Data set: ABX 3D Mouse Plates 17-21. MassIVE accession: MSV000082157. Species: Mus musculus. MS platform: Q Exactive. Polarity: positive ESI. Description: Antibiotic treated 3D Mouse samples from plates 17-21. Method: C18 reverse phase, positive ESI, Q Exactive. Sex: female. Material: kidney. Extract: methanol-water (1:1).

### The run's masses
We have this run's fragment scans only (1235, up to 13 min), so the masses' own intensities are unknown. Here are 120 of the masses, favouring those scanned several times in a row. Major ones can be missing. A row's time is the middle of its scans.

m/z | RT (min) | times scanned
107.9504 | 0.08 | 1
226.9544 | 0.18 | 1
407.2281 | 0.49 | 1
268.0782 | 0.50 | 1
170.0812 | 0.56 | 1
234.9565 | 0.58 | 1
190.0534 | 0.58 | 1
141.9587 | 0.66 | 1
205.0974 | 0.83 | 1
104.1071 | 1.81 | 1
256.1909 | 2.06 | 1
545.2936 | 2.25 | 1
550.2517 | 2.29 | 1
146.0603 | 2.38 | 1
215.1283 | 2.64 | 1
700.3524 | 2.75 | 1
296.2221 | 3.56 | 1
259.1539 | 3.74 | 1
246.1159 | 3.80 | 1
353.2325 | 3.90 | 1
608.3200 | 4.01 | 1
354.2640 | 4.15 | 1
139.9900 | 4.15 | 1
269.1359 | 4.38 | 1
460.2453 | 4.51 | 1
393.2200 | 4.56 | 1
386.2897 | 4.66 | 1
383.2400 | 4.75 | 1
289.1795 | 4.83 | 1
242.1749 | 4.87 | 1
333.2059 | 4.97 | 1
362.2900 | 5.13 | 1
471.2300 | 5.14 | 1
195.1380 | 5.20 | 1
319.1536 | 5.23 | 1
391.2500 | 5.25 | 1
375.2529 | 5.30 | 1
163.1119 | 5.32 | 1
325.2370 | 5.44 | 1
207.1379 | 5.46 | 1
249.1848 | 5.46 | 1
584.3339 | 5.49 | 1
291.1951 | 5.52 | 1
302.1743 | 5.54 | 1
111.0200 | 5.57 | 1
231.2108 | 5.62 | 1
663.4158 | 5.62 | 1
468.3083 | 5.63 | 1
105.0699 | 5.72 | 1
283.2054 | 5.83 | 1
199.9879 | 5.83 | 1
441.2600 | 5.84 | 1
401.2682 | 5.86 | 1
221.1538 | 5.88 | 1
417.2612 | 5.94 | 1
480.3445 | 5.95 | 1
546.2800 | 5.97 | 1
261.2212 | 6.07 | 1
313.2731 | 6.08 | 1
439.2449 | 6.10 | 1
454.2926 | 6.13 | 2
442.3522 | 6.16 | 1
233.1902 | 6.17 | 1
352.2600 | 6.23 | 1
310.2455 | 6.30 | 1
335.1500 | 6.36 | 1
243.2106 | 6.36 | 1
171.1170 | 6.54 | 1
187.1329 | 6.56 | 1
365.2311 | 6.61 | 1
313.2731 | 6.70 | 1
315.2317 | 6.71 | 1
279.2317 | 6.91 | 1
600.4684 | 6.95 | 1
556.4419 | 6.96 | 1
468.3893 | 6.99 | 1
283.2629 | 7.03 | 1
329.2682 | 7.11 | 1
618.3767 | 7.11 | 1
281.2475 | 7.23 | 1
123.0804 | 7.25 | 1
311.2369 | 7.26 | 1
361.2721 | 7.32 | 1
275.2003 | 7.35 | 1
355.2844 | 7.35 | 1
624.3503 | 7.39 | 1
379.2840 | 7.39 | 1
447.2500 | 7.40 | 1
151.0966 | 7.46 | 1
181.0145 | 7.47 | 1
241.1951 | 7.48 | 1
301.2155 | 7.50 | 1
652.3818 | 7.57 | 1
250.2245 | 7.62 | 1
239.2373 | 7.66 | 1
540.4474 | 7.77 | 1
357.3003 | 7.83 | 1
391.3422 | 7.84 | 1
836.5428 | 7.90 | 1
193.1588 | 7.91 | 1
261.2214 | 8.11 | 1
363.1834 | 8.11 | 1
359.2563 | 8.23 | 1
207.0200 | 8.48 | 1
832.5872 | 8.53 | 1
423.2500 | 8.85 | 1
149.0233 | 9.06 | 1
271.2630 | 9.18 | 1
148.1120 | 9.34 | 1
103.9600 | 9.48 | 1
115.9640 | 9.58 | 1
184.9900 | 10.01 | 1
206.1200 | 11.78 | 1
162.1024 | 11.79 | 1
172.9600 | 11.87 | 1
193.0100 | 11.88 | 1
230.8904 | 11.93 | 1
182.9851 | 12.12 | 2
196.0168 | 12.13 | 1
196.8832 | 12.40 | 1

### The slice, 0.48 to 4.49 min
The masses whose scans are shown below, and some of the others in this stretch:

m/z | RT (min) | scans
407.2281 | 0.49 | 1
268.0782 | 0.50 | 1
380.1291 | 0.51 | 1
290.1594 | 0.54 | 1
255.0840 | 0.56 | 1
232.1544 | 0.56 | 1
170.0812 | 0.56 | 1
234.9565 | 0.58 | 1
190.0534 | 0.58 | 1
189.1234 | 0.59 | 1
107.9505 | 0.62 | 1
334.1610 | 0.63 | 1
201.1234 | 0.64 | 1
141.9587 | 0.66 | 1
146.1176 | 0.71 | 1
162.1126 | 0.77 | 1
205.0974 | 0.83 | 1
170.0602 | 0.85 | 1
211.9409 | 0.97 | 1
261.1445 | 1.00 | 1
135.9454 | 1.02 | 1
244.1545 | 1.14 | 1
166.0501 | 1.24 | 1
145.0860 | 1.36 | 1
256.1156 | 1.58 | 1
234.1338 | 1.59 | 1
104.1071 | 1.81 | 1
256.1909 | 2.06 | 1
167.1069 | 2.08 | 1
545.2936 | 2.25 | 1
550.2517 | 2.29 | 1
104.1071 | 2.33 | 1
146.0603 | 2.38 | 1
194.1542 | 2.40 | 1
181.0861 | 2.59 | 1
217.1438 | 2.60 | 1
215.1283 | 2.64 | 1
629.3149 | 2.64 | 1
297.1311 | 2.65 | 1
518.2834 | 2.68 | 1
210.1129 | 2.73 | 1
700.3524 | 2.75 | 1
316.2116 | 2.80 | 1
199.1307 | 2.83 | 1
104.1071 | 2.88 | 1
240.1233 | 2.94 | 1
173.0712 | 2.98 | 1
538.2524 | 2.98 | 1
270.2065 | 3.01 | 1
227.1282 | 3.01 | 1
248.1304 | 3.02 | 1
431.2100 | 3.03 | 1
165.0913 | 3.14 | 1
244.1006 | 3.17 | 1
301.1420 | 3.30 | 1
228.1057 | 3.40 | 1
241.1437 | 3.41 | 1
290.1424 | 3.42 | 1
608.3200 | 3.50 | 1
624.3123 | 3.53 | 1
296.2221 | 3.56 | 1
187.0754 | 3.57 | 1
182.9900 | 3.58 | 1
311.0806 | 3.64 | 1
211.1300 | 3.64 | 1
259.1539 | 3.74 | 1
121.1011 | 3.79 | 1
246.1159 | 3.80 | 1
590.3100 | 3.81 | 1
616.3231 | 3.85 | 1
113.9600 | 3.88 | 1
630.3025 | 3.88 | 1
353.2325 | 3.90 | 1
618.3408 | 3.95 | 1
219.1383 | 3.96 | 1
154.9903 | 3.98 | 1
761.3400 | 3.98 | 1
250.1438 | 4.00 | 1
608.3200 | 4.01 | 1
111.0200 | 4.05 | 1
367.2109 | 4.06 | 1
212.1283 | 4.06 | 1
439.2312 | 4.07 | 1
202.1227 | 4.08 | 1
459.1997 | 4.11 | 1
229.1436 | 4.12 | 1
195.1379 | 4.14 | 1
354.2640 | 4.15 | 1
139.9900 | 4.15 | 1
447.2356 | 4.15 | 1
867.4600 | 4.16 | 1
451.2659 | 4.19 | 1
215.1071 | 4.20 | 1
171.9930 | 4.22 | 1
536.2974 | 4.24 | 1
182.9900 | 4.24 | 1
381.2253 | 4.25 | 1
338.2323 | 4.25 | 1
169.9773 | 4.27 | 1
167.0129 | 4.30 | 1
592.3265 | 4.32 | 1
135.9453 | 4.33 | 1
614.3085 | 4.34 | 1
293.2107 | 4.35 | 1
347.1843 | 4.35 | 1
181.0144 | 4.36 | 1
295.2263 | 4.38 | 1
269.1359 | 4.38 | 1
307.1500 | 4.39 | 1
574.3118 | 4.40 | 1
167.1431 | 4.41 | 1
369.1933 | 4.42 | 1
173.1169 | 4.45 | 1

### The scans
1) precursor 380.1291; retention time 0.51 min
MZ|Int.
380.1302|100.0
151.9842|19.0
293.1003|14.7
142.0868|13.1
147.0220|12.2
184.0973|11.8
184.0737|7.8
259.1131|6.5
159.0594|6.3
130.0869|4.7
Low-mass fragments fit 142.0868 C7H12NO2+, 130.0869 C6H12NO2+.

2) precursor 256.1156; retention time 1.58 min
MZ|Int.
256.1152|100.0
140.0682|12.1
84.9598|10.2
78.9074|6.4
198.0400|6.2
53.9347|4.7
The ion is C10H19NNaO5+. Another ion of the same compound would help confirm this.

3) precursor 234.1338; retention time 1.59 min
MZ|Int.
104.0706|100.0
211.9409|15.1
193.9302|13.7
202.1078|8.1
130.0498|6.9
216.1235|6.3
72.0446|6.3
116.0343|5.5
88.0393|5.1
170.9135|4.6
Tentatively Methyl pantothenate, COC(=O)CCNC(=O)C(O)C(C)(C)CO (C10H19NO5, [M+H]+). (p = 0.67).
Peak formulas, by exact mass: m/z 72.0446 C3H6NO+ | m/z 88.0393 C3H6NO2+ | m/z 104.0706 C4H10NO2+ | m/z 116.0343 C4H6NO3+ | m/z 130.0498 C5H8NO3+ | m/z 202.1078 C9H16NO4+ (CH4O lost) | m/z 216.1235 C10H18NO4+ (H2O lost)
Chance of each structure for C10H19NO5 [M+H]+: 67% Methyl pantothenate, COC(=O)CCNC(=O)C(O)C(C)(C)CO | 33% something else

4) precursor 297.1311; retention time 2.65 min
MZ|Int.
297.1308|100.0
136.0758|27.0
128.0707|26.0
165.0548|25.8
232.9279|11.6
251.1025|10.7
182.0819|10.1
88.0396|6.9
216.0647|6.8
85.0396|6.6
Low-mass fragments fit 136.0758 C8H10NO+, 128.0707 C6H10NO2+, 88.0396 C3H6NO2+, 85.0396 C3H5N2O+.

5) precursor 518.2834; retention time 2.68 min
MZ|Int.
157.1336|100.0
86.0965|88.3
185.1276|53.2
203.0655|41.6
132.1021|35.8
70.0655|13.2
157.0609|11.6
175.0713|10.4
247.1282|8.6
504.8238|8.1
C22H40N5O9+; most likely C22H39N5O9 as [M+H]+. No structure assigned. (p = 0.82).
Peak formulas, by exact mass: m/z 70.0655 C4H8N+ | m/z 86.0965 C5H12N+ | m/z 132.1021 C6H14NO2+ | m/z 157.0609 C6H9N2O3+ | m/z 157.1336 C8H17N2O+ | m/z 175.0713 C6H11N2O4+ | m/z 185.1276 C9H17N2O2+ | m/z 203.0655 C7H11N2O5+ | m/z 247.1282 C10H19N2O5+

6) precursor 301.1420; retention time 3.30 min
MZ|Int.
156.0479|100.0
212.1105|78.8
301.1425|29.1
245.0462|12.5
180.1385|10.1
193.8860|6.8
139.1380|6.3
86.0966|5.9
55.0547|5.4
Low-mass fragments fit 86.0966 C5H12N+, 55.0547 C4H7+.

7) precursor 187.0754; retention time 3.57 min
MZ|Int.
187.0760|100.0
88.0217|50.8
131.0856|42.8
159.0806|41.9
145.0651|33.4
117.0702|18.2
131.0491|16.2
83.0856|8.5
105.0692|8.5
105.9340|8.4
C12H11O2+; most likely C12H10O2 as [M+H]+. No structure assigned. (p = 0.75).
Peak formulas, by exact mass: m/z 105.0692 C8H9+ (C4H2O2 lost) | m/z 117.0702 C9H9+ (C3H2O2 lost) | m/z 131.0491 C9H7O+ (C3H4O lost) | m/z 131.0856 C10H11+ (C2O2 lost) | m/z 145.0651 C10H9O+ (C2H2O lost) | m/z 159.0806 C11H11O+ (CO lost) | m/z 187.0760 precursor
Chance of each structure for C12H10O2 [M+H]+: 13% Eutypine, C=C(C)C#Cc1cc(C=O)ccc1O | 12% 4-ethylnaphthalene-1,2-dione, CCC1=CC(=O)C(=O)c2ccccc21 | 4% 1a-methyl-1,7a-dihydrocyclopropa[b]naphthalene-2,7-dione, CC12CC1C(=O)c1ccccc1C2=O | 71% something else

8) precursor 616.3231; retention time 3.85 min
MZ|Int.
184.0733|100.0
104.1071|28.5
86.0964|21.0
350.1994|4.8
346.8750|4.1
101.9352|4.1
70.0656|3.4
Tentatively the lipid LPC 22:6;O3 (C30H50NO10P, [M+H]+). (p = 0.64).
Peak formulas, by exact mass: m/z 86.0964 C5H12N+ | m/z 104.1071 C5H14NO+ | m/z 184.0733 C5H15NO4P+

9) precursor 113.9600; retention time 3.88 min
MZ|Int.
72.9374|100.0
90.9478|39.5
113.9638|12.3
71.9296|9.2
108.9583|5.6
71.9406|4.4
Reads as inorganic or metal-containing ion. (p = 0.80)

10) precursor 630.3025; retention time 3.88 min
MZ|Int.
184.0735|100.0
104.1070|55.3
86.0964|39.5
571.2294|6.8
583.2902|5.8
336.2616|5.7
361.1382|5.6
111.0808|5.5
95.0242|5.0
Low-mass fragments fit 111.0808 C7H11O+, 104.1070 C5H14NO+, 95.0242 C4H3N2O+, 86.0964 C5H12N+. Ranked ion formulas (unconfirmed): C32H44N3O10+ 0.14.

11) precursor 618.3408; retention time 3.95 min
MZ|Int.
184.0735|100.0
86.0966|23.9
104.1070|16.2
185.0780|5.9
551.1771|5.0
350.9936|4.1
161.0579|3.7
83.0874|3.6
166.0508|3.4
Low-mass fragments fit 104.1070 C5H14NO+, 86.0966 C5H12N+. Ranked ion formulas (unconfirmed): C35H49NNaO7+ 0.09.

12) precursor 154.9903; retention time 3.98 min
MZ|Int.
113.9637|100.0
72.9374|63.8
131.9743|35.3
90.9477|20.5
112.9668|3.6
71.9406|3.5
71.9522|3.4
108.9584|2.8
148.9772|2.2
Reads as inorganic or metal-containing ion. (p = 0.80)

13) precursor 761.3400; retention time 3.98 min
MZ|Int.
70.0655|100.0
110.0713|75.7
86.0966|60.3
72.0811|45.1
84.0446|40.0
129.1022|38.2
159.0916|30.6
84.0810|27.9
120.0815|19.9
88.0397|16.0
Low-mass fragments fit 159.0916 C10H11N2+, 129.1022 C6H13N2O+, 110.0713 C5H8N3+, 88.0397 C3H6NO2+, 86.0966 C5H12N+, 84.0810 C5H10N+, 84.0446 C4H6NO+, 72.0811 C4H10N+, 70.0655 C4H8N+.

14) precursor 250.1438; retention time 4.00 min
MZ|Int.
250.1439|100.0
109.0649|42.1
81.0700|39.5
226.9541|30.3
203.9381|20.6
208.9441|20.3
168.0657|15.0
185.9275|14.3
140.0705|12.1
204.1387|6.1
The ion is C14H20NO3+. This scan alone may not settle the call. (p = 0.98).
Peak formulas, by exact mass: m/z 81.0700 C6H9+ | m/z 109.0649 C7H9O+ | m/z 140.0705 C7H10NO2+ | m/z 168.0657 C8H10NO3+ (C6H10 lost) | m/z 204.1387 C13H18NO+ (CH2O2 lost) | m/z 250.1439 precursor

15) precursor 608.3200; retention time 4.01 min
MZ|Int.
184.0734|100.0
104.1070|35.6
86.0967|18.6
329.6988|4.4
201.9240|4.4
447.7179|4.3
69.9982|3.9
Ranked ion formulas (unconfirmed): C28H51NO11P+ 0.61; C33H47NNaO8+ 0.16. The first would be C28H50NO11P as [M+H]+. Assuming C28H51NO11P+: peaks explained: 184.0734 C5H15NO4P+, 104.1070 C5H14NO+, 86.0967 C5H12N+.

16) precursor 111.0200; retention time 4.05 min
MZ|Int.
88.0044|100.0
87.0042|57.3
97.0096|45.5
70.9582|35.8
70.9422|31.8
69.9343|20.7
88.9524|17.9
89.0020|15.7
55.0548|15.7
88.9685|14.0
Unassigned.

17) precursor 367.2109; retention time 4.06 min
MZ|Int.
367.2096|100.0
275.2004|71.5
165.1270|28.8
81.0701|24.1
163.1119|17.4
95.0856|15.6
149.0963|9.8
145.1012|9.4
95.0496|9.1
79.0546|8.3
Best ion formula, uncertain: C20H31O6+. Another ion of the same compound would help confirm this. (p = 0.87).
Peak formulas, by exact mass: m/z 79.0546 C6H7+ | m/z 81.0701 C6H9+ | m/z 95.0496 C6H7O+ | m/z 95.0856 C7H11+ | m/z 145.1012 C11H13+ | m/z 149.0963 C10H13O+ | m/z 163.1119 C11H15O+ | m/z 165.1270 C11H17O+ | m/z 275.2004 C18H27O2+ (C2H4O4 lost) | m/z 367.2096 precursor

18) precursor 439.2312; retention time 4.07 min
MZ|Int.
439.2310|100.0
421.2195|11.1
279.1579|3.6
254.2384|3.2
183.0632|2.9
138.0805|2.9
C21H36NaO8+; most likely C21H36O8 as [M+Na]+. No structure assigned. This scan alone may not settle the call. (p = 0.84).
Peak formulas, by exact mass: m/z 183.0632 C7H12NaO4+ | m/z 421.2195 C21H34NaO7+ (H2O lost) | m/z 439.2310 precursor

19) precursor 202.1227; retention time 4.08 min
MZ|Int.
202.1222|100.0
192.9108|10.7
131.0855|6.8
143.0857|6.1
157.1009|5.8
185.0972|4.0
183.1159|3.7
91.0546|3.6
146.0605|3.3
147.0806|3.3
The ion is C13H16NO+.

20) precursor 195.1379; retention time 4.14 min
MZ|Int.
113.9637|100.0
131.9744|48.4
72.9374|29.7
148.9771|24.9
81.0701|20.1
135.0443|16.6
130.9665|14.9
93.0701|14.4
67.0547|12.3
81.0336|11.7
C12H19O2+; most likely C12H18O2 as [M+H]+. No structure assigned. Some main peaks are unassigned, so the spectrum may be mixed.

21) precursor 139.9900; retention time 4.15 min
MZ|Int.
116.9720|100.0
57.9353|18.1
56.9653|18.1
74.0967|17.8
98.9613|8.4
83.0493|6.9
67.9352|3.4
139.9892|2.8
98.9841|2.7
Reads as inorganic or metal-containing ion. (p = 0.80)

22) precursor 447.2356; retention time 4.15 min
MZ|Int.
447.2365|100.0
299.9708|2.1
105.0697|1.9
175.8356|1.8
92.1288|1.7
Best ion formula, uncertain: C23H36NaO7+. Another ion of the same compound would help confirm this.

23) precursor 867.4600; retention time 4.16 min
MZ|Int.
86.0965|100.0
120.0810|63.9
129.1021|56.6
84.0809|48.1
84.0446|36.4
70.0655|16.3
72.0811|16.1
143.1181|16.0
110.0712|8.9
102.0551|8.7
Low-mass fragments fit 143.1181 C7H15N2O+, 129.1021 C6H13N2O+, 120.0810 C8H10N+, 110.0712 C5H8N3+, 102.0551 C4H8NO2+, 86.0965 C5H12N+, 84.0809 C5H10N+, 84.0446 C4H6NO+, 72.0811 C4H10N+, 70.0655 C4H8N+.

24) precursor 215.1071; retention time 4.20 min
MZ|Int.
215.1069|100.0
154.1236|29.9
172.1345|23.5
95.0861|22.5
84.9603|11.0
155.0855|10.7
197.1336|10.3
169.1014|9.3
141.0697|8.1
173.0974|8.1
The ion is C14H15O2+. This scan alone may not settle the call.

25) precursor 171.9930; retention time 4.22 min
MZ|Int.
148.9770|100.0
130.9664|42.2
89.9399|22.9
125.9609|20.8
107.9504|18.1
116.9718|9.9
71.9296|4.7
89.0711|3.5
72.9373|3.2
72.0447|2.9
Reads as inorganic or metal-containing ion. (p = 0.80)

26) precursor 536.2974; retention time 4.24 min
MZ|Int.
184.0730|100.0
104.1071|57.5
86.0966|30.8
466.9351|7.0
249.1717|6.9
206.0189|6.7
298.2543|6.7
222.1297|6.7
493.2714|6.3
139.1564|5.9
Low-mass fragments fit 104.1071 C5H14NO+, 86.0966 C5H12N+.

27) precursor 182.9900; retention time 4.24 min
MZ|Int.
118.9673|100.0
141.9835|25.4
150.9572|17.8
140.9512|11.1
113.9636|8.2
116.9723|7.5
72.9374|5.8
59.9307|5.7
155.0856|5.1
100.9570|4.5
Reads as inorganic or metal-containing ion. (p = 0.80)

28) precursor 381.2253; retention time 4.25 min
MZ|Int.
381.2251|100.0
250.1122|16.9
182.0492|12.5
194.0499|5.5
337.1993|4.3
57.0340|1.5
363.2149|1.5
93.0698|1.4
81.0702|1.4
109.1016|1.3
Low-mass fragments fit 109.1016 C8H13+, 93.0698 C7H9+, 81.0702 C6H9+, 57.0340 C3H5O+.

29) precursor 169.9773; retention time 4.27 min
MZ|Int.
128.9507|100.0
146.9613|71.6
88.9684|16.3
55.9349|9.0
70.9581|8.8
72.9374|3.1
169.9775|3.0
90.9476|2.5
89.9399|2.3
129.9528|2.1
Reads as inorganic or metal-containing ion. (p = 0.80)

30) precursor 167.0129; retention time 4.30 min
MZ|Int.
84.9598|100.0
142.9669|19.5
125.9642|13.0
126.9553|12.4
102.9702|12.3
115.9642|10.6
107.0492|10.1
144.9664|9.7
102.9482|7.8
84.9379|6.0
Reads as inorganic or metal-containing ion. (p = 0.80)

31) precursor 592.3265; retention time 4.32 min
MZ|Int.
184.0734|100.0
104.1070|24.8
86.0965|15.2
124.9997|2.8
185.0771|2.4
Best ion formula, uncertain: C28H51NO10P+. This scan alone may not settle the call. (p = 0.89).
Peak formulas, by exact mass: m/z 86.0965 C5H12N+ | m/z 104.1070 C5H14NO+ | m/z 184.0734 C5H15NO4P+

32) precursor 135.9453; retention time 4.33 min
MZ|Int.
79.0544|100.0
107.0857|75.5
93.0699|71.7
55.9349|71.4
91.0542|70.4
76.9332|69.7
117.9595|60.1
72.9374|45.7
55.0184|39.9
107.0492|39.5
Reads as inorganic or metal-containing ion. (p = 0.80)

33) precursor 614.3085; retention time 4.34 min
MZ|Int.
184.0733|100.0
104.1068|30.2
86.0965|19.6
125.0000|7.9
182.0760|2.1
Best ion formula, uncertain: C30H49NO10P+. (p = 0.90).
Peak formulas, by exact mass: m/z 86.0965 C5H12N+ | m/z 104.1068 C5H14NO+ | m/z 125.0000 C2H6O4P+ | m/z 184.0733 C5H15NO4P+

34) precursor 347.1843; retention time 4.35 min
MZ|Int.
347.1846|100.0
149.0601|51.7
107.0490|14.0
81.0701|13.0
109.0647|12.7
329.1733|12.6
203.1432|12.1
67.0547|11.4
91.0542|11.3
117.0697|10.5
Best ion formula, uncertain: C20H27O5+. (p = 0.79).
Peak formulas, by exact mass: m/z 67.0547 C5H7+ | m/z 81.0701 C6H9+ | m/z 91.0542 C7H7+ | m/z 107.0490 C7H7O+ | m/z 109.0647 C7H9O+ | m/z 117.0697 C9H9+ | m/z 149.0601 C9H9O2+ | m/z 203.1432 C14H19O+ | m/z 347.1846 precursor

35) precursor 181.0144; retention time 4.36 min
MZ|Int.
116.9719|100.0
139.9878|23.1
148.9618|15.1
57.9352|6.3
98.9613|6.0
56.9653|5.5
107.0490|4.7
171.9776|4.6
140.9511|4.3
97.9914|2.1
Reads as inorganic or metal-containing ion. (p = 0.80)

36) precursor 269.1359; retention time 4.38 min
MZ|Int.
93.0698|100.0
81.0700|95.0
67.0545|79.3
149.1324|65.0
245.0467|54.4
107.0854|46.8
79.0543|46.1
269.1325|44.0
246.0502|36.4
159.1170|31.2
Low-mass fragments fit 159.1170 C12H15+, 107.0854 C8H11+, 93.0698 C7H9+, 81.0700 C6H9+, 79.0543 C6H7+, 67.0545 C5H7+. Ranked ion formulas (unconfirmed): C18H21S+ 0.13.

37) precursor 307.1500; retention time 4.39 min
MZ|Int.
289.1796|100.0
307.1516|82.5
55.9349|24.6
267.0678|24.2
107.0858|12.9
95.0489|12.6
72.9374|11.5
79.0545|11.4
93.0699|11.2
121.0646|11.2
Low-mass fragments fit 121.0646 C8H9O+, 107.0858 C8H11+, 95.0489 C6H7O+, 93.0699 C7H9+, 79.0545 C6H7+.

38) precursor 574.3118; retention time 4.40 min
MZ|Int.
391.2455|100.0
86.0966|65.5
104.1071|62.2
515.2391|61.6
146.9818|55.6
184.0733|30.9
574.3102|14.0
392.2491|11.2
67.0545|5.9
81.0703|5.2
Tentatively the lipid LPC 18:2;O2 (C26H50NO9P, [M+Na]+). (p = 0.77).
Peak formulas, by exact mass: m/z 67.0545 C5H7+ | m/z 81.0703 C6H9+ | m/z 86.0966 C5H12N+ | m/z 104.1071 C5H14NO+ | m/z 146.9818 C2H5NaO4P+ | m/z 391.2455 C21H36NaO5+ | m/z 515.2391 C23H41NaO9P+ (C3H9N lost) | m/z 574.3102 precursor

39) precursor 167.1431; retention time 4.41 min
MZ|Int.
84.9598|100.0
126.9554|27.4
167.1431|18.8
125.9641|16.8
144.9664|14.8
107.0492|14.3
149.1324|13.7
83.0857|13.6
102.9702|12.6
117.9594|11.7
The ion is C11H19O+. Some main peaks are unassigned, so the spectrum may be mixed.

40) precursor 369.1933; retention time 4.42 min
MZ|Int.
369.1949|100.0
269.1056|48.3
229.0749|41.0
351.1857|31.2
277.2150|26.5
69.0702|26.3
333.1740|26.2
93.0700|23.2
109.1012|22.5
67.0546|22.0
Low-mass fragments fit 109.1012 C8H13+, 93.0700 C7H9+, 69.0702 C5H9+, 67.0546 C5H7+.

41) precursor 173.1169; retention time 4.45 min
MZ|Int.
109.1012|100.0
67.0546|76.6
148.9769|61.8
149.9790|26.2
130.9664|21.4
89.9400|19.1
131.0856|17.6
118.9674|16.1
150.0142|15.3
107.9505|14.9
C9H17O3+; most likely C9H16O3 as [M+H]+. No structure assigned.

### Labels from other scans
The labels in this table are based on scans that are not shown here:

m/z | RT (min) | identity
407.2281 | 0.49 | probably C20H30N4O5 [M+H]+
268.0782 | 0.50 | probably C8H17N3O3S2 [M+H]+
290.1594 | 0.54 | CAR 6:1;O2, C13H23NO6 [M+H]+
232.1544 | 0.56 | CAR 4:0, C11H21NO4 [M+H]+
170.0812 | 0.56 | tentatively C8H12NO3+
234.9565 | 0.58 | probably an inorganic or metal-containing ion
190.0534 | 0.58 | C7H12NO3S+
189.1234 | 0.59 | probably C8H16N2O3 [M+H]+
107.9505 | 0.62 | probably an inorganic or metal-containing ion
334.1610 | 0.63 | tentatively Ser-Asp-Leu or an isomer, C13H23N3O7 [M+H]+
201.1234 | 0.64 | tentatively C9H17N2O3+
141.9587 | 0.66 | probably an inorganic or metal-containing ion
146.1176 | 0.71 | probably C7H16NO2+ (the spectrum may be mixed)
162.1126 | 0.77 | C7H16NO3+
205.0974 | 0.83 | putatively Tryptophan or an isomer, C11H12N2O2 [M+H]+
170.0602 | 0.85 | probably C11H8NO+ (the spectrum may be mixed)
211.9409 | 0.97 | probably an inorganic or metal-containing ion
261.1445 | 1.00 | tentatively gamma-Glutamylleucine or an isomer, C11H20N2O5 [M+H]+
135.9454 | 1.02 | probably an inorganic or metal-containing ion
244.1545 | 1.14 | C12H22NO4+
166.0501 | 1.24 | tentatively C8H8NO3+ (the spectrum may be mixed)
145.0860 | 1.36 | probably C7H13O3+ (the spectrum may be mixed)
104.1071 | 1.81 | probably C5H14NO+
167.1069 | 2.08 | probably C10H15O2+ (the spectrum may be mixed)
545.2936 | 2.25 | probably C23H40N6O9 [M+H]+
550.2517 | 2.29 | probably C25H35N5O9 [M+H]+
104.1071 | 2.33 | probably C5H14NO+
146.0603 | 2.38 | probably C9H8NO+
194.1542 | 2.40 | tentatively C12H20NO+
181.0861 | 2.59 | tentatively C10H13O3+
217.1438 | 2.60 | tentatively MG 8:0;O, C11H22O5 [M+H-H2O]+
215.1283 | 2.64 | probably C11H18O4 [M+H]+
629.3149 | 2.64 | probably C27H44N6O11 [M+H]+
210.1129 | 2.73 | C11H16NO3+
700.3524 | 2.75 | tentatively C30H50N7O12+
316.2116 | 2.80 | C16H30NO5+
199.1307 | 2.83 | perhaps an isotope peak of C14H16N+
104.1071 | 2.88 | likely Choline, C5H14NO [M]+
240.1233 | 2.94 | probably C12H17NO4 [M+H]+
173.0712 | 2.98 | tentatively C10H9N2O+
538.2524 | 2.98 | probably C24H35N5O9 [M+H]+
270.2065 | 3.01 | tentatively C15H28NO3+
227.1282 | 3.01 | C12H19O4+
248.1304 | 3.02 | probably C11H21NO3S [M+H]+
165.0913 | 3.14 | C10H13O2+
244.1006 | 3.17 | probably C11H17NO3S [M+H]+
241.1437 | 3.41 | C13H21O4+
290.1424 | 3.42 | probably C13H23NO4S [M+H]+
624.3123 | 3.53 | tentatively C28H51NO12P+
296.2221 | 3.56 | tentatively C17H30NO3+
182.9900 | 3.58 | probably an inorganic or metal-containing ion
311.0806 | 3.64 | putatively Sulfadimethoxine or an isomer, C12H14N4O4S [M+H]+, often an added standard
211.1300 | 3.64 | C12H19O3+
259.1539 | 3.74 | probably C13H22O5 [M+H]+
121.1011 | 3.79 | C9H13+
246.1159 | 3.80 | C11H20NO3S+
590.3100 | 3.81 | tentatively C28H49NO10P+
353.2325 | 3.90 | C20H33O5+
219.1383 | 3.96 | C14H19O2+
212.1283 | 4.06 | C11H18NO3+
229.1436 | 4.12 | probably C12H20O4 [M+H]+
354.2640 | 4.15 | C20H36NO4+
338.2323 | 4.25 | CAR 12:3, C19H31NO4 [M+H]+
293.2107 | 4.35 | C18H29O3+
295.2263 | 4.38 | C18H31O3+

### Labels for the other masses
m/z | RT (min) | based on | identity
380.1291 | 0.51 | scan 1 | unlabelled
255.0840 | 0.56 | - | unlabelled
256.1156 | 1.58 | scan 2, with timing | probably [M+Na]+ of the molecule that gives 234.1338 (tentatively Methyl pantothenate)
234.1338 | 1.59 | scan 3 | tentatively Methyl pantothenate, C10H19NO5 [M+H]+
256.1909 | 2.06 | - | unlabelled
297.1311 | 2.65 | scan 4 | unlabelled
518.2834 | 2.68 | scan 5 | probably C22H39N5O9 [M+H]+
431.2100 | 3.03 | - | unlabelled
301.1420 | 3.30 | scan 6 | unlabelled
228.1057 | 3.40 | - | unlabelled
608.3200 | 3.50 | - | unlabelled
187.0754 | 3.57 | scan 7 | probably C12H10O2 [M+H]+
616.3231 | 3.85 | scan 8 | tentatively LPC 22:6;O3, C30H50NO10P [M+H]+
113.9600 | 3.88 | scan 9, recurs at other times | probably an inorganic or metal-containing ion (perhaps background, or a peak's tail)
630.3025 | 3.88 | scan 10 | unlabelled
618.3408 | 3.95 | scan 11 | unlabelled
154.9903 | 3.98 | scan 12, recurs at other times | probably an inorganic or metal-containing ion (perhaps background, or a peak's tail)
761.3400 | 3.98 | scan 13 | unlabelled
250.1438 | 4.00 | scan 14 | probably C14H20NO3+
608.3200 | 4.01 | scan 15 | unlabelled
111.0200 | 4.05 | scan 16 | unlabelled
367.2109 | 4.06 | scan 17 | tentatively C20H31O6+
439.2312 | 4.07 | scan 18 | probably C21H36O8 [M+Na]+
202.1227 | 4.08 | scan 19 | probably C13H16NO+
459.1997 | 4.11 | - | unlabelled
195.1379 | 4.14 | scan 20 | probably C12H18O2 [M+H]+ (the spectrum may be mixed)
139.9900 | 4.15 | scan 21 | probably an inorganic or metal-containing ion
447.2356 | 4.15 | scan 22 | tentatively C23H36NaO7+
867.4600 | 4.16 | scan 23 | unlabelled
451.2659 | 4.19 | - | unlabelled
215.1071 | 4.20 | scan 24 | probably C14H15O2+
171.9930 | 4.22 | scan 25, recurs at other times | probably an inorganic or metal-containing ion (perhaps background, or a peak's tail)
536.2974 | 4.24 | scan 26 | unlabelled
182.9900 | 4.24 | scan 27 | probably an inorganic or metal-containing ion
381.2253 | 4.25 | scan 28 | unlabelled
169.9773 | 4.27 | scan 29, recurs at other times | probably an inorganic or metal-containing ion (perhaps background, or a peak's tail)
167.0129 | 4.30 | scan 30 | probably an inorganic or metal-containing ion
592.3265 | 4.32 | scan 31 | tentatively C28H51NO10P+
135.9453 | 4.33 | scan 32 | probably an inorganic or metal-containing ion
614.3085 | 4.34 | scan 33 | tentatively C30H49NO10P+
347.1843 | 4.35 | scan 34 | tentatively C20H27O5+
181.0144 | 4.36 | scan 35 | probably an inorganic or metal-containing ion
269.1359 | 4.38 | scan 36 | unlabelled
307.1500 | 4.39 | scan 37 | unlabelled
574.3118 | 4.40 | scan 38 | tentatively LPC 18:2;O2, C26H50NO9P [M+Na]+
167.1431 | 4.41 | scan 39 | probably C11H19O+ (the spectrum may be mixed)
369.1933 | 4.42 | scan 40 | unlabelled
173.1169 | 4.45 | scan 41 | probably C9H16O3 [M+H]+

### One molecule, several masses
- At 1.59 min, 2 masses probably come from one molecule, tentatively Methyl pantothenate (C10H19NO5): 234.1338 [M+H]+ and 256.1156 [M+Na]+.